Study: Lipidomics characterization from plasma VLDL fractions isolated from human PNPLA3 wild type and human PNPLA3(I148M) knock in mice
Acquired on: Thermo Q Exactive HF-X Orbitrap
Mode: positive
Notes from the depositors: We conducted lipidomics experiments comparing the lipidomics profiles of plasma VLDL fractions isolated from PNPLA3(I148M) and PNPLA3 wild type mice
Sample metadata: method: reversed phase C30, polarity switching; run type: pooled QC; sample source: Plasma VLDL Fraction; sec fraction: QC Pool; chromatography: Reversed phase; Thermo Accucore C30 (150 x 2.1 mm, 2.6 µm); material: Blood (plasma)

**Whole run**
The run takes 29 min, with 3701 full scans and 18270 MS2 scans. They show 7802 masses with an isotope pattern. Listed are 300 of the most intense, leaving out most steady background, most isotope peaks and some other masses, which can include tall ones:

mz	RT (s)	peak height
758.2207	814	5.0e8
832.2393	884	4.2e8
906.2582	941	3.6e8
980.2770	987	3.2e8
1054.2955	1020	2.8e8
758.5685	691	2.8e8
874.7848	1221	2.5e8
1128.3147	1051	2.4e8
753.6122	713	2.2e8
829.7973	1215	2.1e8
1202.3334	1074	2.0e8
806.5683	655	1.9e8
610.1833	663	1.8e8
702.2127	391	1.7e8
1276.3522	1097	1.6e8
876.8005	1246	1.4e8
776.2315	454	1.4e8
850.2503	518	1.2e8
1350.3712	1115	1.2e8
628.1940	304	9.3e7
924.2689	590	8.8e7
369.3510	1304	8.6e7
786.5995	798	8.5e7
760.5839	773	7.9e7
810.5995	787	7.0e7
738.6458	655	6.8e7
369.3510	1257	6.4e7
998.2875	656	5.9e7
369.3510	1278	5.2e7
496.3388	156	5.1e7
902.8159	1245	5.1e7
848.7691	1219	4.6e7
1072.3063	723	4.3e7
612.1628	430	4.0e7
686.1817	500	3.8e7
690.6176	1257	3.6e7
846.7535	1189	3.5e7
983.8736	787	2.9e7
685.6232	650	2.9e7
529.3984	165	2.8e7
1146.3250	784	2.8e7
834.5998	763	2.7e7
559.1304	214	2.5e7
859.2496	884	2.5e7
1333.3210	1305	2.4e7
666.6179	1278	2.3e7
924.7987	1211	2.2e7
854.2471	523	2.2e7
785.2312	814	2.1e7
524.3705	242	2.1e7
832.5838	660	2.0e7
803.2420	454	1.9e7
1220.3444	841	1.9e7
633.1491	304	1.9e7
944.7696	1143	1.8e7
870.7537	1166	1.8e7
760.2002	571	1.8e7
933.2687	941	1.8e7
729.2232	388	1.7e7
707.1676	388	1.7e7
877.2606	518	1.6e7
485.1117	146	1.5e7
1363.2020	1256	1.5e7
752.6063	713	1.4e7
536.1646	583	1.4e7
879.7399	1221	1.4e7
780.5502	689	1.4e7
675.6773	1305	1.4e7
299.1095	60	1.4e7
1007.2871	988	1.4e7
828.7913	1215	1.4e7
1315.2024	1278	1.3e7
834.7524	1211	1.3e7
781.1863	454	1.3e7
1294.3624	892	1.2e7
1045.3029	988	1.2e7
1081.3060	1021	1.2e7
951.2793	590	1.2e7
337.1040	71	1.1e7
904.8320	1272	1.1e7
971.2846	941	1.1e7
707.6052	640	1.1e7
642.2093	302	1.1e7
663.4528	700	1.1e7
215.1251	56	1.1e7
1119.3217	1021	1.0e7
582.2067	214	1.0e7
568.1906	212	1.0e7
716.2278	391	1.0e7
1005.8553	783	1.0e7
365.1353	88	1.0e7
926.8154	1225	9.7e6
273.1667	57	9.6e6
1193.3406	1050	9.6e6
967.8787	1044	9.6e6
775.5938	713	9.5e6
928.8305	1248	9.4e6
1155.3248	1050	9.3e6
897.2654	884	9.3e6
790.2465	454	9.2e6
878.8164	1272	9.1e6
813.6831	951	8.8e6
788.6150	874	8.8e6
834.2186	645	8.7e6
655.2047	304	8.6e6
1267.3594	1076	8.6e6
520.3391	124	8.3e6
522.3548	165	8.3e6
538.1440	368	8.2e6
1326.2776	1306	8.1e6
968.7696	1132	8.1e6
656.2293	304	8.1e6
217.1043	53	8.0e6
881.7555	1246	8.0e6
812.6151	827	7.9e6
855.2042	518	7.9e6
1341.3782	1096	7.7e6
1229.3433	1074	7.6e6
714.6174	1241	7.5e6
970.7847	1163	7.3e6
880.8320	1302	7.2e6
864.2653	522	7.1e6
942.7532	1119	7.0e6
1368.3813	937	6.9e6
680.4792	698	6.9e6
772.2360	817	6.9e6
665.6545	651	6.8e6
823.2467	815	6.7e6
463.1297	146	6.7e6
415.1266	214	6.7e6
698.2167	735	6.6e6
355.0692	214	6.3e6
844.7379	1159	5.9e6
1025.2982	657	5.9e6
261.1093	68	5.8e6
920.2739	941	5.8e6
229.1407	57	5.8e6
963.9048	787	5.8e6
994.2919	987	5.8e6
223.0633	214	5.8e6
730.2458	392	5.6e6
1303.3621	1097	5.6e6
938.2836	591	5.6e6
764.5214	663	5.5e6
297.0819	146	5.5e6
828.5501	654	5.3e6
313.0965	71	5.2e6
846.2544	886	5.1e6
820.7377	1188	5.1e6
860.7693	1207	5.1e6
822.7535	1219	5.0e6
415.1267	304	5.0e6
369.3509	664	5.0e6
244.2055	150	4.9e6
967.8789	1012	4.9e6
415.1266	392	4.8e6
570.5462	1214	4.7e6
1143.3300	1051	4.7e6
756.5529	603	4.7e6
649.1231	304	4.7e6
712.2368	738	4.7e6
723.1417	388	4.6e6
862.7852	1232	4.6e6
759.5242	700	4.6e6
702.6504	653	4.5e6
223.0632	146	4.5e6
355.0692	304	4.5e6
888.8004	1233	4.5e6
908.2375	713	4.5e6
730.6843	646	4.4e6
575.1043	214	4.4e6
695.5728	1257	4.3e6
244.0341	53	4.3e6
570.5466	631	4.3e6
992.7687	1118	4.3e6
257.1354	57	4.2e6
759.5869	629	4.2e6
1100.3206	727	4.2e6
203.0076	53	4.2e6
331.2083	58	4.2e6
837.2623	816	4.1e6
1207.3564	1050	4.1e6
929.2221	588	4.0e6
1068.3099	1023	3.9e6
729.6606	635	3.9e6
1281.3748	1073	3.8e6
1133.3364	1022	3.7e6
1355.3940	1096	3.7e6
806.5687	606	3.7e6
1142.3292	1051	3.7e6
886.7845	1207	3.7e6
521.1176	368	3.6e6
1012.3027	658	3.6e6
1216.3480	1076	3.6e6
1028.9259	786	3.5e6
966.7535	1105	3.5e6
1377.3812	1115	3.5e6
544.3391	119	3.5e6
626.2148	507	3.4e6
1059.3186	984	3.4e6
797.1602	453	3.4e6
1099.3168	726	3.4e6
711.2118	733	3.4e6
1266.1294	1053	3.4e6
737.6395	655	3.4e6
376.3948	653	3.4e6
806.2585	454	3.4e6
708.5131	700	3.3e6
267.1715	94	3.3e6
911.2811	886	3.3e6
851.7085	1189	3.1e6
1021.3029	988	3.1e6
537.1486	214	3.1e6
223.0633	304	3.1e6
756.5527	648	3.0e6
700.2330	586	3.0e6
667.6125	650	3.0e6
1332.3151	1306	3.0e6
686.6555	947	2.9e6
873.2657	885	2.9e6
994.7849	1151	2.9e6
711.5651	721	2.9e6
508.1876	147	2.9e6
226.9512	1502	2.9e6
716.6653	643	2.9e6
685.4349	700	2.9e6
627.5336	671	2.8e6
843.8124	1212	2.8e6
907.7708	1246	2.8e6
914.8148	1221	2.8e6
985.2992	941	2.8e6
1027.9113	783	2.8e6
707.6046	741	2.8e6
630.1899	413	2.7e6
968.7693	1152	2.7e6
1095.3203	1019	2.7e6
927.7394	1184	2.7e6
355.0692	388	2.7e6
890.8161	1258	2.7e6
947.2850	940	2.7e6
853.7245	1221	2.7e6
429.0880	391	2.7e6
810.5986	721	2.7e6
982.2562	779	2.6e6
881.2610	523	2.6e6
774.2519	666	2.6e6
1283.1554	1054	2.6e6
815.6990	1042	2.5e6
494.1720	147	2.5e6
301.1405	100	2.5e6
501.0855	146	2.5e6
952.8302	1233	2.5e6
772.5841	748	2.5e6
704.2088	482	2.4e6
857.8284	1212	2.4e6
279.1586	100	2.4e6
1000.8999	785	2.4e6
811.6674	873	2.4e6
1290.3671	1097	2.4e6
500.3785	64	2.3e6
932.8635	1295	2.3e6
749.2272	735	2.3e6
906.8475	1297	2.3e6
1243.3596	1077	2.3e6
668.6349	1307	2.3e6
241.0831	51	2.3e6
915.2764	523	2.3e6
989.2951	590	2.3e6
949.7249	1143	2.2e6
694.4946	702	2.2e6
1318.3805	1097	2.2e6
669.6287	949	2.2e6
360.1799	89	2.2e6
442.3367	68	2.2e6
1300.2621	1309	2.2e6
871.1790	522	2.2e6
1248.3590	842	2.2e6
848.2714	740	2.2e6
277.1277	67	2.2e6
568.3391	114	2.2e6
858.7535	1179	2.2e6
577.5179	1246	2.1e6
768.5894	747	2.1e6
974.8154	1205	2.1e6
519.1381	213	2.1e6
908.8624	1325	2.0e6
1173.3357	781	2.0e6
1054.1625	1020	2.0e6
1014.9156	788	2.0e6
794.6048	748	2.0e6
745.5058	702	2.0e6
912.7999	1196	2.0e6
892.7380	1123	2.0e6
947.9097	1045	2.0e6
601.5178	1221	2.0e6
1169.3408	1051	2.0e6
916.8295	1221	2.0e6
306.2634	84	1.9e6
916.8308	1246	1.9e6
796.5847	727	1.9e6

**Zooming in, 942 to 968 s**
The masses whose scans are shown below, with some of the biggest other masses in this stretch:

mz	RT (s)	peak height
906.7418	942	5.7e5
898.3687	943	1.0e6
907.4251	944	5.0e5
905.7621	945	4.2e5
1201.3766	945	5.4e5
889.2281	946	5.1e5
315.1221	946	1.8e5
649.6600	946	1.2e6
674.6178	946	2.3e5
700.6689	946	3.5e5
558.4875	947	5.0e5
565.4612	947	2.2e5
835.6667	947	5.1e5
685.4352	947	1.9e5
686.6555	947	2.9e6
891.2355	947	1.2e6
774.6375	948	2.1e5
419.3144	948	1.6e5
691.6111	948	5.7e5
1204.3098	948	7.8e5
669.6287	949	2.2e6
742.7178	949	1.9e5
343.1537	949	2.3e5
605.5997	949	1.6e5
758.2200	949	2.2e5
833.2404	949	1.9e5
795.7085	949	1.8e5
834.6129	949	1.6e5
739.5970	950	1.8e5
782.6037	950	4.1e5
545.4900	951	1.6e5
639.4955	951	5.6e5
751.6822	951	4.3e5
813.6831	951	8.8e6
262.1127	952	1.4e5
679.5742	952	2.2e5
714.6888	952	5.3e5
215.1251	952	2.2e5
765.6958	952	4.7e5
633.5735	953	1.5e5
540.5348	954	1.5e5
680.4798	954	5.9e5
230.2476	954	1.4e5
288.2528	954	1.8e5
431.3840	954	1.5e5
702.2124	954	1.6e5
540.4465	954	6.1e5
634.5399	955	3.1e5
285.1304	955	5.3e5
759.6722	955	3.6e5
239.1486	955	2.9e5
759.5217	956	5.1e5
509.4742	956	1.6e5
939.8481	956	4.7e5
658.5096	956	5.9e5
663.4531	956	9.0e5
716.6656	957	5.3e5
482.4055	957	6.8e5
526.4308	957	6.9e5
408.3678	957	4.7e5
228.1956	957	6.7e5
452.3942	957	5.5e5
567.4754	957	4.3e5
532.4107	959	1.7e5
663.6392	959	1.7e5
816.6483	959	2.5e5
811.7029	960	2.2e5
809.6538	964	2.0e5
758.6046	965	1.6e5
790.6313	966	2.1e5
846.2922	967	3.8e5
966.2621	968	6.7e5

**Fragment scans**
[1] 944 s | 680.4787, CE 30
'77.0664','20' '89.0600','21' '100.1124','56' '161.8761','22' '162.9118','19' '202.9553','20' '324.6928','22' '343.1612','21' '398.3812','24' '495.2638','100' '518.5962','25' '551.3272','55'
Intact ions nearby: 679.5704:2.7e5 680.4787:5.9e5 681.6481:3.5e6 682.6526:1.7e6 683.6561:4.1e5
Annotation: Fragments with one fitting formula: 100.1124 C6H14N+, 89.0600 C4H9O2+. No formula scored well. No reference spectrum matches.

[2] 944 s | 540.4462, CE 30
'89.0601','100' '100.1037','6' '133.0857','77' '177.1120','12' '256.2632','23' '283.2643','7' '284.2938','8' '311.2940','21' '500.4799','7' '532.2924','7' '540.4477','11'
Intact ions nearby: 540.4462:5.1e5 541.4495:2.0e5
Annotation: Ion formula C28H62NO8+; adduct and structure open. Class: Organooxygen compounds.
Annotated peaks: 540.4477 = C28H62NO8+ precursor; 283.2643 = C18H35O2+; 256.2632 = C16H34NO+

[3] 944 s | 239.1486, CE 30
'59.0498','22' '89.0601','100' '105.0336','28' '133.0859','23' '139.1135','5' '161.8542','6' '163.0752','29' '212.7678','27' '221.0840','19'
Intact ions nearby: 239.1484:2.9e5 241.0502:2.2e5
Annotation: Likely formula C10H22O6 ([M+H]+, ion C10H23O6+). Class: Organooxygen compounds.
Annotated peaks: 133.0859 = C6H13O3+; 105.0336 = C7H5O+; 89.0601 = C4H9O2+; 59.0498 = C3H7O+

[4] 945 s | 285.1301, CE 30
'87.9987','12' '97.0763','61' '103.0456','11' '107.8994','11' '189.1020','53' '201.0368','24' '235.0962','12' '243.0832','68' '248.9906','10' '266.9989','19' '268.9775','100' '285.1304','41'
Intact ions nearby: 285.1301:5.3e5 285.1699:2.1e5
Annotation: Neutral losses: C3H6 to 243.0832. No formula scored well. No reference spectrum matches.

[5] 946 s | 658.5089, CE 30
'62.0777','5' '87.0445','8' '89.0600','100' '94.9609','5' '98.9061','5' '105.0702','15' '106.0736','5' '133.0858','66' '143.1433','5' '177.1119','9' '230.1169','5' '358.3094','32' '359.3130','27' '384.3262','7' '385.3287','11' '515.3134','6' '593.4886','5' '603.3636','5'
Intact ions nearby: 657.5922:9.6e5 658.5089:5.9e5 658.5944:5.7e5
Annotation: Likely formula C33H68O11 ([M+NH4]+, ion C33H72NO11+).
Chance of each structure for C33H68O11 [M+NH4]+: 38% C13-Alcohol-10-ethoxylate, CCCCCCCCCCCCCOCCOCCOCCOCCOCCOCCOCCOCCOCCOCCO; 62% other
Annotated peaks: 230.1169 = C14H16NO2+; 177.1119 = C8H17O4+; 143.1433 = C9H19O+; 133.0858 = C6H13O3+; 105.0702 = C8H9+; 89.0600 = C4H9O2+; 87.0445 = C4H7O2+

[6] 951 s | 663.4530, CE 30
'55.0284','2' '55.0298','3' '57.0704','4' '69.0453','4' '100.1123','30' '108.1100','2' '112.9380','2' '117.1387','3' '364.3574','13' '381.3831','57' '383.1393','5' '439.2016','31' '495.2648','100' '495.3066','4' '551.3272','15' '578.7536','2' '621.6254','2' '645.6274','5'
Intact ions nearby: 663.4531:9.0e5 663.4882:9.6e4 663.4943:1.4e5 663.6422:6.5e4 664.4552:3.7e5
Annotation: Likely formula C42H63O4P ([M+H]+, ion C42H64O4P+).

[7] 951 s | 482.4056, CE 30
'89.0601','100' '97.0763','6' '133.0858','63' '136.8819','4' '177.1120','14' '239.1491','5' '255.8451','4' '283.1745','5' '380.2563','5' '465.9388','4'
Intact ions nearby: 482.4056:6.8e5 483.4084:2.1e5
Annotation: Likely formula C25H52O7 ([M+NH4]+, ion C25H56NO7+). Class: Organooxygen compounds.
Chance of each structure for C25H52O7 [M+NH4]+: 28% CCCCCCCCCCCCCOCCOCCOCCOCCOCCOCCO; 6% CCCCCCCCCCCC(C)OCCOCCOCCOCCOCCOCCO (in silico); 66% other
Annotated peaks: 283.1745 = C12H27O7+; 239.1491 = C10H23O6+

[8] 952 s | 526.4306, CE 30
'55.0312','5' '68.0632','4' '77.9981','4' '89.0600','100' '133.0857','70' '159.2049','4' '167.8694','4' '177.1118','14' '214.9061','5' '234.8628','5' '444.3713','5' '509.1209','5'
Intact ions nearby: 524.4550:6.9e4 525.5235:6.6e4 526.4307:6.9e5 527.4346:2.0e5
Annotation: Likely formula C27H56O8 ([M+NH4]+, ion C27H60NO8+). Class: Organooxygen compounds.
Chance of each structure for C27H56O8 [M+NH4]+: 19% CCCCCCCCCCCCCOCCOCCOCCOCCOCCOCCOCCO; 10% CCCCCCCCCCCC(C)OCCOCCOCCOCCOCCOCCOCCO (in silico); 71% other

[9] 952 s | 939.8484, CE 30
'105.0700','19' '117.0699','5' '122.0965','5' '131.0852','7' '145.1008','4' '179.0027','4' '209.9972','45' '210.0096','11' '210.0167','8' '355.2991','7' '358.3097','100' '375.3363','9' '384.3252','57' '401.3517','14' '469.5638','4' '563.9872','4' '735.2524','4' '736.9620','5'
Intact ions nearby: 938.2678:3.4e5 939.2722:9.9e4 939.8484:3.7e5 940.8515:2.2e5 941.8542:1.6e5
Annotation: Fragments with one fitting formula: 131.0852 C10H11+, 122.0965 C8H12N+, 105.0700 C8H9+. No formula scored well. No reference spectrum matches.

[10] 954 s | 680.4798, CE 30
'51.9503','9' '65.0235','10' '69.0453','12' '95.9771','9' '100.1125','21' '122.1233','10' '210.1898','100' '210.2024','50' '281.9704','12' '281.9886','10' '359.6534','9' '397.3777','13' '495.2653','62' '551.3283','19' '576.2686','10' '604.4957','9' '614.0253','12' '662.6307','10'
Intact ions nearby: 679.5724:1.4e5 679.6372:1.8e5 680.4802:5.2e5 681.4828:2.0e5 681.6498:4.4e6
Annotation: Tentative composition C42H67NO4P+. Another ion of the same compound would help confirm this. Much of the strong signal is not assigned to this ion.

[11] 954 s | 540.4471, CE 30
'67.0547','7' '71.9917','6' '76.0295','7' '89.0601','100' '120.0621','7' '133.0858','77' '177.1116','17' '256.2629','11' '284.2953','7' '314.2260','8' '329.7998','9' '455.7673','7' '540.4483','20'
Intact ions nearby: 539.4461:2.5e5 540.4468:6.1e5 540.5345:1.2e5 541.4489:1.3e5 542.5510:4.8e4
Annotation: Tentatively CCCCCCCCCCCCCCOCCOCCOCCOCCOCCOCCOCCO or a related isomer (C28H58O8, [M+NH4]+). Class: Organooxygen compounds.
Chance of each structure for C28H58O8 [M+NH4]+: 34% CCCCCCCCCCCCCCOCCOCCOCCOCCOCCOCCOCCO; 66% other
Annotated peaks: 540.4483 = C28H62NO8+ precursor; 284.2953 = C18H38NO+; 256.2629 = C16H34NO+; 67.0547 = C5H7+

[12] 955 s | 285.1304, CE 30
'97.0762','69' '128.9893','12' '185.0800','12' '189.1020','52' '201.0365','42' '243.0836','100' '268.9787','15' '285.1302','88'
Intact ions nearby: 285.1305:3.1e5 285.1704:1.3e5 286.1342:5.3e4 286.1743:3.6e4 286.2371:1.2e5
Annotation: Neutral losses: C3H6 to 243.0836. Fragments with one fitting formula: 97.0762 C5H9N2+. No formula scored well. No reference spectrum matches.

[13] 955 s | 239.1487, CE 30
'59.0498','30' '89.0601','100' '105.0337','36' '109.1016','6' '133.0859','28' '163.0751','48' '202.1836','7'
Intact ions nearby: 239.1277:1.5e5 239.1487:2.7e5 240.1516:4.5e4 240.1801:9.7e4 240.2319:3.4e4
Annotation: Tentatively pentaethylene glycol, OCCOCCOCCOCCOCCO or a related isomer (C10H22O6, [M+H]+).
Chance of each structure for C10H22O6 [M+H]+: 26% pentaethylene glycol, OCCOCCOCCOCCOCCO; 74% other
Annotated peaks: 133.0859 = C6H13O3+; 109.1016 = C8H13+; 105.0337 = C7H5O+; 89.0601 = C4H9O2+; 59.0498 = C3H7O+

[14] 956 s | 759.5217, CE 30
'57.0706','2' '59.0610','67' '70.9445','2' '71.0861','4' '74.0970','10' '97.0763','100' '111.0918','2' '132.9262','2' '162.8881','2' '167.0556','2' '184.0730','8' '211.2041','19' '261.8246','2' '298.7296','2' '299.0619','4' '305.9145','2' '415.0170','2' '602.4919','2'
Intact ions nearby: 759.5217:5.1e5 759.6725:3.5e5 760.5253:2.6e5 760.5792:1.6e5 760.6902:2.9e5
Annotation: Fragments with one fitting formula: 97.0763 C5H9N2+, 74.0970 C4H12N+. No formula scored well. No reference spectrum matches.

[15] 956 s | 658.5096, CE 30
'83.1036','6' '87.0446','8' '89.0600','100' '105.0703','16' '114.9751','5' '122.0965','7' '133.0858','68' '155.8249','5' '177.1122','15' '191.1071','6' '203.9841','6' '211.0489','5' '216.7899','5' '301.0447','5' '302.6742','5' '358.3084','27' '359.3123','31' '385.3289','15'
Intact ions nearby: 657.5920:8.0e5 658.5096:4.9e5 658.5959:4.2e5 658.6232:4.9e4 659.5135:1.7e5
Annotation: Tentative composition C33H72NO11+.
Chance of each structure for C33H68O11 [M+NH4]+: 30% C13-Alcohol-10-ethoxylate, CCCCCCCCCCCCCOCCOCCOCCOCCOCCOCCOCCOCCOCCOCCO; 70% other
Annotated peaks: 191.1071 = C12H15O2+; 177.1122 = C8H17O4+; 133.0858 = C6H13O3+; 105.0703 = C8H9+; 89.0600 = C4H9O2+; 87.0446 = C4H7O2+

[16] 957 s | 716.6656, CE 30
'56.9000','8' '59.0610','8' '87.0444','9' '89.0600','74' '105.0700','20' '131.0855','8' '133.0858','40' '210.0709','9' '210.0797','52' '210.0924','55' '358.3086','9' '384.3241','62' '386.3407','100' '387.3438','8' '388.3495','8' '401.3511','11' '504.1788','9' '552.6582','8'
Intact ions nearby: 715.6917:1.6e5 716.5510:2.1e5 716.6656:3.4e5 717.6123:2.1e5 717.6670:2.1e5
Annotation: Fragments with one fitting formula: 133.0858 C6H13O3+, 131.0855 C10H11+, 105.0700 C8H9+, 89.0600 C4H9O2+, 87.0444 C4H7O2+. No formula scored well. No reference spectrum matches.

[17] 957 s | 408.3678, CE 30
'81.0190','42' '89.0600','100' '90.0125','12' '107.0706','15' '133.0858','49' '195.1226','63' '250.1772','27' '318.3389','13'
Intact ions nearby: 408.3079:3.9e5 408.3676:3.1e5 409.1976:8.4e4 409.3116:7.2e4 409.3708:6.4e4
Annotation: Likely formula C22H46O5 ([M+NH4]+, ion C22H50NO5+). Class: Organooxygen compounds. The spectrum may be mixed.
Chance of each structure for C22H46O5 [M+NH4]+: 15% 2-[2-[2-(2-tetradecoxyethoxy)ethoxy]ethoxy]ethanol, CCCCCCCCCCCCCCOCCOCCOCCOCCO; 3% CCCCCCCCCCCCC(C)OCCOCCOCCOCCO (in silico); 82% other
Annotated peaks: 195.1226 = C8H19O5+; 107.0706 = C4H11O3+

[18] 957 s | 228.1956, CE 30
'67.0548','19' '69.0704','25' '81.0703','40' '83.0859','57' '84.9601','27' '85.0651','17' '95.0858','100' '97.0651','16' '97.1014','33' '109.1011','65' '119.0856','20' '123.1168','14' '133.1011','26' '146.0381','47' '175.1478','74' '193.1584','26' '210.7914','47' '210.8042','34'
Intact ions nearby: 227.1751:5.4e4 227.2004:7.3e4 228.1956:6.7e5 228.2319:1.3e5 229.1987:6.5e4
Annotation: Ion formula C13H26NO2+; adduct and structure open. Class: Fatty Acyls.
Annotated peaks: 193.1584 = C13H21O+ (H2O + NH3 lost); 175.1478 = C13H19+ (2 H2O + NH3 lost); 133.1011 = C10H13+; 123.1168 = C9H15+; 119.0856 = C9H11+; 109.1011 = C8H13+; 97.1014 = C7H13+; 97.0651 = C6H9O+; 95.0858 = C7H11+; 85.0651 = C5H9O+; 83.0859 = C6H11+; 81.0703 = C6H9+; 69.0704 = C5H9+; 67.0548 = C5H7+

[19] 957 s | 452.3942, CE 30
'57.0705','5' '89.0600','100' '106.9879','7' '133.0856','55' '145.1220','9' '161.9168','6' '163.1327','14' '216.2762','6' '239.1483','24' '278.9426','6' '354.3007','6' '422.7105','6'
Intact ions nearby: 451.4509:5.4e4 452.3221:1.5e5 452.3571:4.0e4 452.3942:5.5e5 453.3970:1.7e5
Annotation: Tentatively CCCCCCCCCCCCCCOCCOCCOCCOCCOCCO or a related isomer (C24H50O6, [M+NH4]+). Class: Organooxygen compounds.
Chance of each structure for C24H50O6 [M+NH4]+: 42% CCCCCCCCCCCCCCOCCOCCOCCOCCOCCO; 58% other
Annotated peaks: 354.3007 = C21H40NO3+; 239.1483 = C10H23O6+; 163.1327 = C8H19O3+; 145.1220 = C8H17O2+; 57.0705 = C4H9+

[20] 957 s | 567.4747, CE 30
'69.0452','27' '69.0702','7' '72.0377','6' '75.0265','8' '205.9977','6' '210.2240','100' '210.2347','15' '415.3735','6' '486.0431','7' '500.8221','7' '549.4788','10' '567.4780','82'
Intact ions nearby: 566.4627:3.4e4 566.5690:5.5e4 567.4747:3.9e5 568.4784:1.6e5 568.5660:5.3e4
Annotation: Fragments with one fitting formula: 69.0702 C5H9+, 69.0452 C3H5N2+. No formula scored well. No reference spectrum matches.

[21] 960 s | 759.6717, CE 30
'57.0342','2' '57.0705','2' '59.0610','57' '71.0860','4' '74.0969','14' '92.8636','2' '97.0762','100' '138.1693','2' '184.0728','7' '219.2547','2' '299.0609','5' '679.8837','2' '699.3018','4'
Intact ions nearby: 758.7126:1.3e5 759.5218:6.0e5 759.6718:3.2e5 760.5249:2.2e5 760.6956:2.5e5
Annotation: Fragments with one fitting formula: 97.0762 C5H9N2+, 74.0969 C4H12N+. No formula scored well. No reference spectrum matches. The spectrum may be mixed.

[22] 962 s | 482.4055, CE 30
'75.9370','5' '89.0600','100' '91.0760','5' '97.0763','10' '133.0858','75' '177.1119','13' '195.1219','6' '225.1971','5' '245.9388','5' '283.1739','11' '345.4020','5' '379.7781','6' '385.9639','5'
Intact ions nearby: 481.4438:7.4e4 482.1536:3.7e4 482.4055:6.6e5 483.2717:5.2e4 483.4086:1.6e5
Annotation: Likely formula C25H52O7 ([M+NH4]+, ion C25H56NO7+). Class: Organooxygen compounds.
Chance of each structure for C25H52O7 [M+NH4]+: 28% CCCCCCCCCCCCCOCCOCCOCCOCCOCCOCCO; 6% CCCCCCCCCCCC(C)OCCOCCOCCOCCOCCOCCO (in silico); 66% other
Annotated peaks: 91.0760 = C4H11O2+

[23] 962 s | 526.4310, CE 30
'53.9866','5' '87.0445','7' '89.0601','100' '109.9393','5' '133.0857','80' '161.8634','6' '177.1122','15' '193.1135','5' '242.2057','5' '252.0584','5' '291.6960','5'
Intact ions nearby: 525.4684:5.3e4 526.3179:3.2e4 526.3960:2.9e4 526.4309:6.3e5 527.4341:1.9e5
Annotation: Likely formula C27H56O8 ([M+NH4]+, ion C27H60NO8+). Class: Organooxygen compounds.
Chance of each structure for C27H56O8 [M+NH4]+: 19% CCCCCCCCCCCCCOCCOCCOCCOCCOCCOCCOCCO; 10% CCCCCCCCCCCC(C)OCCOCCOCCOCCOCCOCCOCCO (in silico); 71% other
Annotated peaks: 87.0445 = C4H7O2+

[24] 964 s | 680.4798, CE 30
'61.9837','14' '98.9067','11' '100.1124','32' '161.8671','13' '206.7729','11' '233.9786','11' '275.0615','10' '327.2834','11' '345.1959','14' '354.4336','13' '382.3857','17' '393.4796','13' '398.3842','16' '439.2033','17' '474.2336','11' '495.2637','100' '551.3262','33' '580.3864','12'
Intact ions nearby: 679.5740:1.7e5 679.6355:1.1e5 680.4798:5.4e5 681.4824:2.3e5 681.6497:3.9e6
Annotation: Tentative composition C42H67NO4P+. This spectrum alone may not be enough to confirm it.

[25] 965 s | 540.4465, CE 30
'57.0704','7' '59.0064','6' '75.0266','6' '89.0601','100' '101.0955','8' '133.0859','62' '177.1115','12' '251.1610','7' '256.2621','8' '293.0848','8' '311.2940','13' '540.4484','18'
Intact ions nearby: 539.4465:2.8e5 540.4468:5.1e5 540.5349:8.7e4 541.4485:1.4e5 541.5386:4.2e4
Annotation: Likely formula C28H58O8 ([M+NH4]+, ion C28H62NO8+). Class: Organooxygen compounds.
Chance of each structure for C28H58O8 [M+NH4]+: 21% CCCCCCCCCCCCCCOCCOCCOCCOCCOCCOCCOCCO; 8% CCCCCCCCCCCCC(C)OCCOCCOCCOCCOCCOCCOCCO (in silico); 71% other
Annotated peaks: 540.4484 = C28H62NO8+ precursor; 101.0955 = C6H13O+; 57.0704 = C4H9+

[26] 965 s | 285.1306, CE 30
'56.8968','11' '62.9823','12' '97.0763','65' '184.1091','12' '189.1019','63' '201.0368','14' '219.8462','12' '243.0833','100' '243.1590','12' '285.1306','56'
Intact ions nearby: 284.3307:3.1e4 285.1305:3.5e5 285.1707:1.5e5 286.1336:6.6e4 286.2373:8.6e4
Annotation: Neutral losses: C3H6 to 243.0833. Fragments with one fitting formula: 97.0763 C5H9N2+. No formula scored well. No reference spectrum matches.

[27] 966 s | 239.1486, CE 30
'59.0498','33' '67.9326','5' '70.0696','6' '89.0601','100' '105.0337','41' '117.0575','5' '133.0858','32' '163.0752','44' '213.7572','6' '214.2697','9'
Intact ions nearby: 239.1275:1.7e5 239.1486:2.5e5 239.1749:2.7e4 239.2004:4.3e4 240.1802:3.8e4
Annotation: Ion formula C10H23O6+; adduct and structure open. Possibly formed in the source.
Annotated peaks: 133.0858 = C6H13O3+; 105.0337 = C7H5O+; 89.0601 = C4H9O2+; 59.0498 = C3H7O+

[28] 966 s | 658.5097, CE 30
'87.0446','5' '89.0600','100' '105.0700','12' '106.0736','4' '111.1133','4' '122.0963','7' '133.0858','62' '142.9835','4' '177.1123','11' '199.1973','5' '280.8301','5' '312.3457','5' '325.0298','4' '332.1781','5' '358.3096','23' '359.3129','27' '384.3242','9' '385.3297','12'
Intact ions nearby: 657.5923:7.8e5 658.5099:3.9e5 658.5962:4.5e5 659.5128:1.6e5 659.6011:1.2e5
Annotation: Likely formula C33H68O11 ([M+NH4]+, ion C33H72NO11+). Class: Organooxygen compounds. The spectrum may be mixed.
Chance of each structure for C33H68O11 [M+NH4]+: 11% C13-Alcohol-10-ethoxylate, CCCCCCCCCCCCCOCCOCCOCCOCCOCCOCCOCCOCCOCCOCCO; 11% CCCCCCCCCCCC(C)OCCOCCOCCOCCOCCOCCOCCOCCOCCOCCO; 5% CC(C)CCCCCCCCCCOCCOCCOCCOCCOCCOCCOCCOCCOCCOCCO; 73% other
Annotated peaks: 177.1123 = C8H17O4+; 133.0858 = C6H13O3+; 105.0700 = C8H9+; 89.0600 = C4H9O2+; 87.0446 = C4H7O2+

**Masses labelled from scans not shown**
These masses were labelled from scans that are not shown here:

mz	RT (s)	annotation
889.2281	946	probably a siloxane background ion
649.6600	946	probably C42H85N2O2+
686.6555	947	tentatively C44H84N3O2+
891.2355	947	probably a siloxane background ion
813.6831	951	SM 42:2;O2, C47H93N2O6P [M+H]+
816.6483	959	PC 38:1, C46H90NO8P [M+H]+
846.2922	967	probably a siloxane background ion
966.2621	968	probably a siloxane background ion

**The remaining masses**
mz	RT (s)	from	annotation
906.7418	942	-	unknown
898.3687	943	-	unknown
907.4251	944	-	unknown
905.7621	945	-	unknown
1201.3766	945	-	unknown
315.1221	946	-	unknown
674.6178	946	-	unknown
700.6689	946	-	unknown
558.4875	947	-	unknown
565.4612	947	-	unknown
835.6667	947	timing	probably [M+Na]+ of the molecule that gives 813.6831 (SM 42:2;O2)
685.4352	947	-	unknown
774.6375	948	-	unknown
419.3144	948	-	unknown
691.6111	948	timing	probably [M+Na]+ of the molecule that gives 686.6555 (tentatively C44H80N2O2)
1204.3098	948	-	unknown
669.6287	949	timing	probably [M+H]+ of the molecule that gives 686.6555 (tentatively C44H80N2O2)
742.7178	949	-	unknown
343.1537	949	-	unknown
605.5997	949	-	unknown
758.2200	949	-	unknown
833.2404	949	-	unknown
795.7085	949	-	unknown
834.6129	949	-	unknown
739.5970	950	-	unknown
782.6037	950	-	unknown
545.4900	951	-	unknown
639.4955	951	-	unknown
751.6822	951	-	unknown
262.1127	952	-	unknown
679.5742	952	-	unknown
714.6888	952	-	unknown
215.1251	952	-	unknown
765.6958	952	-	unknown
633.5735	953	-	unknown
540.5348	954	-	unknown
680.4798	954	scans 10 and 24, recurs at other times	tentatively C42H67NO4P+ (the spectrum may be mixed) (perhaps background, or a peak's tail)
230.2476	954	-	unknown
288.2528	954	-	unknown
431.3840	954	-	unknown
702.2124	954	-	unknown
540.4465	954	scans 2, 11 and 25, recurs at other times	tentatively CCCCCCCCCCCCCCOCCOCCOCCOCCOCCOCCOCCO or an isomer, C28H58O8 [M+NH4]+, usually a lab contaminant (perhaps background, or a peak's tail)
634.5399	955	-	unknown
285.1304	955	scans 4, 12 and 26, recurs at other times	unknown (perhaps background, or a peak's tail)
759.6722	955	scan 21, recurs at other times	unknown (perhaps background, or a peak's tail)
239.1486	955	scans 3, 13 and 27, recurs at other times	tentatively pentaethylene glycol or an isomer, C10H22O6 [M+H]+, usually a lab contaminant (perhaps background, or a peak's tail)
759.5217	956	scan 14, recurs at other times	unknown (perhaps background, or a peak's tail)
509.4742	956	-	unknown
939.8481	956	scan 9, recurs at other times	unknown (perhaps background, or a peak's tail)
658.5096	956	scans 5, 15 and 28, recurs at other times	probably C33H68O11 [M+NH4]+ (perhaps background, or a peak's tail)
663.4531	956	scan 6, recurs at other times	probably C42H63O4P [M+H]+ (perhaps background, or a peak's tail)
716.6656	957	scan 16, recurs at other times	unknown (perhaps background, or a peak's tail)
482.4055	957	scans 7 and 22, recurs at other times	probably C25H52O7 [M+NH4]+ (perhaps background, or a peak's tail)
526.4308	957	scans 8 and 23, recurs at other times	probably C27H56O8 [M+NH4]+ (perhaps background, or a peak's tail)
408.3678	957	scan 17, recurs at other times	probably C22H46O5 [M+NH4]+ (the spectrum may be mixed) (perhaps background, or a peak's tail)
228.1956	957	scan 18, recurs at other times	C13H26NO2+ (perhaps background, or a peak's tail)
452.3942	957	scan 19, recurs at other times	tentatively CCCCCCCCCCCCCCOCCOCCOCCOCCOCCO or an isomer, C24H50O6 [M+NH4]+, usually a lab contaminant (perhaps background, or a peak's tail)
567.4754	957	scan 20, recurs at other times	unknown (perhaps background, or a peak's tail)
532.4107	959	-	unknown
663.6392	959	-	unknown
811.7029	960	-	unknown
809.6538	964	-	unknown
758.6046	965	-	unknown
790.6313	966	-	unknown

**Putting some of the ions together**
- At 947 s, 3 masses probably come from one molecule, C44H80N2O2: 686.6555 [M+NH4]+, 669.6287 [M+H]+ and 691.6111 [M+Na]+.
- At 951 s, 2 masses probably come from one molecule, SM 42:2;O2 (C47H93N2O6P): 813.6831 [M+H]+ and 835.6667 [M+Na]+.